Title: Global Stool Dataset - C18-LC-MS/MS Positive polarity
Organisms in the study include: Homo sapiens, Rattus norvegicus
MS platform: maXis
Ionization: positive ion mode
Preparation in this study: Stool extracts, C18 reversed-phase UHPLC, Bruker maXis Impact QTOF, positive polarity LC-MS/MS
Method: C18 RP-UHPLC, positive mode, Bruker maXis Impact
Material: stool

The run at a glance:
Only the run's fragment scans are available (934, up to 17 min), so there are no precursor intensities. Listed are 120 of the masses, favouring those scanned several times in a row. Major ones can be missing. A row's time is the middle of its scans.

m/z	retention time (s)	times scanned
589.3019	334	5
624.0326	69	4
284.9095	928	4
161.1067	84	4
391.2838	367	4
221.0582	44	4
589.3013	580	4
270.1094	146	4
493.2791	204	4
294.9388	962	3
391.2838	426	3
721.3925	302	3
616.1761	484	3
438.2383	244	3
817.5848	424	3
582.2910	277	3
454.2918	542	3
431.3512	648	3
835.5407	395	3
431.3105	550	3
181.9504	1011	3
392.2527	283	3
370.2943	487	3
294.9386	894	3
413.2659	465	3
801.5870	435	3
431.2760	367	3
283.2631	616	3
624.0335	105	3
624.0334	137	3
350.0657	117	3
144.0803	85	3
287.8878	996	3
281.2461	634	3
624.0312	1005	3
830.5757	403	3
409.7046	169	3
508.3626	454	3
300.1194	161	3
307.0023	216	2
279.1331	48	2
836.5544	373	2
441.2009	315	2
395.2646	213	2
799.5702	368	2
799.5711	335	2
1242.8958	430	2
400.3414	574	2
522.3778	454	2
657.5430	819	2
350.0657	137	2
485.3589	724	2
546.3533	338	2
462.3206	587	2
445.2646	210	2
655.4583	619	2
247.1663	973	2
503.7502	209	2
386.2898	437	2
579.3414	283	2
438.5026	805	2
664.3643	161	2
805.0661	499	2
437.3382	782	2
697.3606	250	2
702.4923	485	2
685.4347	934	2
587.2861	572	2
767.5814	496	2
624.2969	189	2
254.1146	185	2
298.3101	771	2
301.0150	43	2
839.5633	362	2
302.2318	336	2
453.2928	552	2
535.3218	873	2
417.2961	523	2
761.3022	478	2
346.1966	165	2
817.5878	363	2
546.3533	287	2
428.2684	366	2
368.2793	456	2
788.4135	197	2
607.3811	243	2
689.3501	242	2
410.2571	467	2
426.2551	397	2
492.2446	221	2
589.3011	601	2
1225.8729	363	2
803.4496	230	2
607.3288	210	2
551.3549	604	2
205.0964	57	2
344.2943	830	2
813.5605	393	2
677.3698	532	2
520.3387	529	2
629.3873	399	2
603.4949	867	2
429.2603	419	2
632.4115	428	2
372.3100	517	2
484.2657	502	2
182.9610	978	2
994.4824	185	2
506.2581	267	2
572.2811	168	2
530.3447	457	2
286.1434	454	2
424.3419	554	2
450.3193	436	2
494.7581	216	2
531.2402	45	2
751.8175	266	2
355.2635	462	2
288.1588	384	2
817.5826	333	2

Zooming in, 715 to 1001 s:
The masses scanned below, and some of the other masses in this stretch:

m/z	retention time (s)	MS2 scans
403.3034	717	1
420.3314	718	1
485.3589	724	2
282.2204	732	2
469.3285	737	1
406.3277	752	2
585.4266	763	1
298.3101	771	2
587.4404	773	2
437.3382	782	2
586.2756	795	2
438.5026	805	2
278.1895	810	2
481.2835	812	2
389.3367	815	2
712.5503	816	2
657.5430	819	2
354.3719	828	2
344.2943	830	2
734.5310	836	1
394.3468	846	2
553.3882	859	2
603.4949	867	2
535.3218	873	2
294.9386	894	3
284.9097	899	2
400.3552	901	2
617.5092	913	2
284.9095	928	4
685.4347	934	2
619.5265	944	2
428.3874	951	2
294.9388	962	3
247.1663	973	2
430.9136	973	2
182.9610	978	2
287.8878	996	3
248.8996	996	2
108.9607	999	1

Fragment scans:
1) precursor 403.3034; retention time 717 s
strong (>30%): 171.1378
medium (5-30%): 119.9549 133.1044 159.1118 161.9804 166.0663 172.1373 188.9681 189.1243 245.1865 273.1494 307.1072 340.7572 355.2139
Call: Tentatively Triethylene glycol bis(2-ethylhexanoate), CCCCC(CC)C(=O)OCCOCCOCCOC(=O)C(CC)CCCC or a related isomer (C22H42O6, [M+H]+).
Peaks:
  m/z 171.1378 C10H19O2+
Chance of each structure for C22H42O6 [M+H]+:
  Triethylene glycol bis(2-ethylhexanoate), CCCCC(CC)C(=O)OCCOCCOCCOC(=O)C(CC)CCCC, p=18%
  something else, p=82%

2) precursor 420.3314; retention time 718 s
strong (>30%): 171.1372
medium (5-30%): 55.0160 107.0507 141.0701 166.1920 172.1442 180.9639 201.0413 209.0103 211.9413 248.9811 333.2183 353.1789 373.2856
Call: Elutes with scan 1, and together they fit one molecule, C22H42O6, as [M+H]+ there and [M+NH4]+ here. So this ion is probably C22H46NO6+.
Peaks:
  m/z 171.1372 C10H19O2+
  m/z 141.0701 C11H9+
Chance of each structure for C22H42O6 [M+NH4]+:
  Triethylene glycol bis(2-ethylhexanoate), CCCCC(CC)C(=O)OCCOCCOCCOC(=O)C(CC)CCCC, p=14%
  something else, p=86%

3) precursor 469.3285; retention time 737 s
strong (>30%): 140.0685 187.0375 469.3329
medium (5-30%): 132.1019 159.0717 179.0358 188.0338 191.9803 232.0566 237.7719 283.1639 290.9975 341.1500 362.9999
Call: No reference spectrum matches. No formula scored well. Low-mass fragments fit 132.1019 C6H14NO2+.

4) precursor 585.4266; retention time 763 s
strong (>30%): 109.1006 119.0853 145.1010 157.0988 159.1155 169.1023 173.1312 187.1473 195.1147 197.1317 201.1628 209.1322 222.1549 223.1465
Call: Tentative composition C40H57O3+. Likely class: Prenol lipids.
Peaks:
  m/z 223.1465 C17H19+
  m/z 209.1322 C16H17+
  m/z 201.1628 C15H21+
  m/z 197.1317 C15H17+
  m/z 195.1147 C15H15+
  m/z 187.1473 C14H19+
  m/z 173.1312 C13H17+
  m/z 159.1155 C12H15+
  m/z 145.1010 C11H13+
  m/z 119.0853 C9H11+
  m/z 109.1006 C8H13+
Chance of each structure for C40H56O3 [M+H]+:
  Antheraxanthin, CC(C=CC=C(C)C=CC1=C(C)CC(O)CC1(C)C)=CC=CC=C(C)C=CC=C(C)C=CC12OC1(C)CC(O)CC2(C)C, p=21%
  capsanthin, CC(C=CC=C(C)C=CC(=O)C1(C)CC(O)CC1(C)C)=CC=CC=C(C)C=CC=C(C)C=CC1=C(C)CC(O)CC1(C)C, p=8%
  Lutein 5,6-epoxide, CC(C=CC=C(C)C=CC1C(C)=CC(O)CC1(C)C)=CC=CC=C(C)C=CC=C(C)C=CC12OC1(C)CC(O)CC2(C)C, p=4%
  something else, p=67%

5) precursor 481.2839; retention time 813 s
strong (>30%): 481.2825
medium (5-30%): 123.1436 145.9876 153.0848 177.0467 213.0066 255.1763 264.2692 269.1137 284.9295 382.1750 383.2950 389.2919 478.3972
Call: Tentative composition C28H43NaO3P+. This ion alone may not settle the call.

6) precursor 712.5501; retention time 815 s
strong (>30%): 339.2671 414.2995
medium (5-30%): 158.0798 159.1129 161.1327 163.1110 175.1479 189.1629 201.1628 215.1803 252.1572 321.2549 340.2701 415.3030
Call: Tentatively CCCCCC=CCC=CCCCCCCCC(=O)OC1CCC2(C)C(CCC3C2CC(O)C2(C)C(C(C)CCC(=O)NCC(=O)O)CCC32)C1 or a related isomer (C44H73NO6, [M+H]+).
Peaks:
  m/z 414.2995 C26H40NO3+
  m/z 339.2671 C24H35O+
  m/z 321.2549 C24H33+
  m/z 252.1572 C14H22NO3+
  m/z 201.1628 C15H21+
  m/z 189.1629 C14H21+
  m/z 175.1479 C13H19+
  m/z 163.1110 C11H15O+
  m/z 161.1327 C12H17+
  m/z 158.0798 C7H12NO3+

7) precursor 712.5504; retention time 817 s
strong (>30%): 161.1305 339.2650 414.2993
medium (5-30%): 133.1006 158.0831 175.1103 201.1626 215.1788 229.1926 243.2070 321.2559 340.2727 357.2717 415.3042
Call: Tentative composition C44H74NO6+.
Peaks:
  m/z 414.2993 C26H40NO3+
  m/z 340.2727 C24H36O+•
  m/z 339.2650 C24H35O+
  m/z 321.2559 C24H33+
  m/z 229.1926 C17H25+
  m/z 215.1788 C16H23+
  m/z 201.1626 C15H21+
  m/z 175.1103 C12H15O+
  m/z 133.1006 C10H13+
Chance of each structure for C44H73NO6 [M+H]+:
  CCCCCC=CCC=CCCCCCCCC(=O)OC1CCC2(C)C(CCC3C2CC(O)C2(C)C(C(C)CCC(=O)NCC(=O)O)CCC32)C1, p=23%
  something else, p=77%

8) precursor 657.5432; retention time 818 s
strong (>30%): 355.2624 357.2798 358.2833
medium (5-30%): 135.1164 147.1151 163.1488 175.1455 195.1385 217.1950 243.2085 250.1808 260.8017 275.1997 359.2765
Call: Ion C42H73O5+, likely [M+H]+ of C42H72O5; structure open. Likely class: Steroids and steroid derivatives.
Peaks:
  m/z 359.2765 C20H39O5+
  m/z 357.2798 C24H37O2+
  m/z 355.2624 C24H35O2+
  m/z 275.1997 C18H27O2+
  m/z 243.2085 C18H27+
  m/z 217.1950 C16H25+
  m/z 195.1385 C12H19O2+
  m/z 147.1151 C11H15+
  m/z 135.1164 C10H15+
Chance of each structure for C42H72O5 [M+H]+:
  CCCCCCCCC=CCCCCCCCC(=O)OC1CCC2(C)C(C1)CC(O)C1C2CCC2(C)C(C(C)CCC(=O)O)CCC12 (in silico), p=12%
  CCCCCCCCC=CCCCCCCCC(=O)OC1CCC2(C)C(CCC3C2CC(O)C2(C)C(C(C)CCC(=O)O)CCC32)C1, p=7%
  CCCCCCCCC=CCCCCCCCC(=O)OC1CC2CC(O)CCC2(C)C2CCC3(C)C(C(C)CCC(=O)O)CCC3C12, p=7%
  something else, p=74%

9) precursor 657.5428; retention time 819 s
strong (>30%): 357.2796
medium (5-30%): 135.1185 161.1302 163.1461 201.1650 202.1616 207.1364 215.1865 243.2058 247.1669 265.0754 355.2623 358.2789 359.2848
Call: Tentative composition C42H73O5+. Some main peaks are unassigned, so the spectrum may be mixed.

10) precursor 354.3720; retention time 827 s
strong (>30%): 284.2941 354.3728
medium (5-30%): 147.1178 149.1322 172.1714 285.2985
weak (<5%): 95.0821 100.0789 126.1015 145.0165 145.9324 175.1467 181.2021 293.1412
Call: Ion C23H48NO+, likely [M+H]+ of C23H47NO; structure open.
Peaks:
  m/z 354.3728 precursor
  m/z 284.2941 C18H38NO+ (C5H10 lost)
  m/z 149.1322 C11H17+
Chance of each structure for C23H47NO [M+H]+:
  amylamine-C18:0, CCCCCCCCCCCCCCCCCC(=O)NCCCCC, p=6%
  N-(3-methylbutyl)octadecanamide, CCCCCCCCCCCCCCCCCC(=O)NCCC(C)C, p=4%
  something else, p=90%

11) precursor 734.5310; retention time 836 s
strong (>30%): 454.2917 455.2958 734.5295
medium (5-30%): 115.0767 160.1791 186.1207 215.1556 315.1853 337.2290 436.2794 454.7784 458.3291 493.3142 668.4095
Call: Tentative composition C44H73NNaO6+.
Peaks:
  m/z 734.5295 precursor
  m/z 436.2794 C26H39NNaO3+
Chance of each structure for C44H73NO6 [M+Na]+:
  CCCCCC=CCC=CCCCCCCCC(=O)OC1CCC2(C)C(CCC3C2CC(O)C2(C)C(C(C)CCC(=O)NCC(=O)O)CCC32)C1, p=17%
  something else, p=83%

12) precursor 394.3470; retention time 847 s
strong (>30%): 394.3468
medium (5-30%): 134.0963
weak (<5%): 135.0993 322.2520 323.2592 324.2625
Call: [M+H]+ of C28H43N, probably DODPA, CC(C)(C)CC(C)(C)c1ccc(Nc2ccc(C(C)(C)CC(C)(C)C)cc2)cc1. Likely class: Benzene and substituted derivatives.
Peaks:
  m/z 394.3468 precursor
  m/z 323.2592 C23H33N+•
  m/z 322.2520 C23H32N+ (piece *C(C)(C)c1ccc(Nc2ccc(C(C)(C)CC(C)(C)C)cc2)cc1)
  m/z 134.0963 C9H12N+
Chance of each structure for C28H43N [M+H]+:
  DODPA, CC(C)(C)CC(C)(C)c1ccc(Nc2ccc(C(C)(C)CC(C)(C)C)cc2)cc1, p=71%
  CCCCCC(C)(C)c1ccc(Nc2ccc(C(C)(C)CCCCC)cc2)cc1, p=12%
  CCC(C)(C)C(C)(C)c1ccc(Nc2ccc(C(C)(C)C(C)(C)CC)cc2)cc1, p=4%
  something else, p=13%

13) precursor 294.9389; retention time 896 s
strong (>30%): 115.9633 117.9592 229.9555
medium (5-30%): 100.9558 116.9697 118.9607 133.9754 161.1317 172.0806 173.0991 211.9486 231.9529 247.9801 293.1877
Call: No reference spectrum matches. No formula scored well.

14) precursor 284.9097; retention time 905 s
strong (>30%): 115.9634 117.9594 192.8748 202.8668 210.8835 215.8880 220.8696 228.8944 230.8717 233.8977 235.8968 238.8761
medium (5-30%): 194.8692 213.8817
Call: Likely inorganic or metal-containing ion. A better scan would help confirm this.

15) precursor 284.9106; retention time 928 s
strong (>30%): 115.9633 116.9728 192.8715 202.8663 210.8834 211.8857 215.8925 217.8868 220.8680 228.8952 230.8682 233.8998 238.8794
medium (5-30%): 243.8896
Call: Likely inorganic or metal-containing ion.

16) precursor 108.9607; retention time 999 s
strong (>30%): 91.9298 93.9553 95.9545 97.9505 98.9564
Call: Likely inorganic or metal-containing ion.

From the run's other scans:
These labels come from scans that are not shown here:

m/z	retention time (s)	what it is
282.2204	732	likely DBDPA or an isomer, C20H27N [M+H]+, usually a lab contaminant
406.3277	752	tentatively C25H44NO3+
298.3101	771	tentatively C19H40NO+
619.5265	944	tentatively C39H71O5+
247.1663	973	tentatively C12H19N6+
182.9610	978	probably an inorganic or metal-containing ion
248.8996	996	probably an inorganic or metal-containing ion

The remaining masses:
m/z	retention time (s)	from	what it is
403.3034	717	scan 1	tentatively Triethylene glycol bis(2-ethylhexanoate) or an isomer, C22H42O6 [M+H]+, usually a lab contaminant
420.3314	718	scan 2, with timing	probably [M+NH4]+ of the molecule that gives 403.3034 (tentatively Triethylene glycol bis(2-ethylhexanoate) or an isomer), usually a lab contaminant
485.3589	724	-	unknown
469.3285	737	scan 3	unknown
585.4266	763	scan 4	tentatively C40H57O3+
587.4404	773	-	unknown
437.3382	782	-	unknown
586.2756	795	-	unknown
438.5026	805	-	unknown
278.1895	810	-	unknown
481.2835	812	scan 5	tentatively C28H43NaO3P+
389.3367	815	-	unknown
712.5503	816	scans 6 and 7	tentatively CCCCCC=CCC=CCCCCCCCC(=O)OC1CCC2(C)C(CCC3C2CC(O)C2(C)C(C(C)CCC(=O)NCC(=O)O)CCC32)C1 or an isomer, C44H73NO6 [M+H]+
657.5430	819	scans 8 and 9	probably C42H72O5 [M+H]+
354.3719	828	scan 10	probably C23H47NO [M+H]+
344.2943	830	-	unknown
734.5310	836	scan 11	tentatively C44H73NNaO6+
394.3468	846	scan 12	likely DODPA, C28H43N [M+H]+, usually a lab contaminant
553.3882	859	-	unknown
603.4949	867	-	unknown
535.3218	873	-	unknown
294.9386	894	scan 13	unknown
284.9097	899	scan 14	probably an inorganic or metal-containing ion
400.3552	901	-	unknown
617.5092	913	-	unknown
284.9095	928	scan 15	probably an inorganic or metal-containing ion
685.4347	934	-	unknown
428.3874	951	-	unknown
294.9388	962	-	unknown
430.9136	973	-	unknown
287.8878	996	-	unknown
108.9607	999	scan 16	probably an inorganic or metal-containing ion

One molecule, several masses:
- At 717 s, 2 masses probably come from one molecule, tentatively Triethylene glycol bis(2-ethylhexanoate) or an isomer (C22H42O6), usually a lab contaminant: 403.3034 [M+H]+ and 420.3314 [M+NH4]+.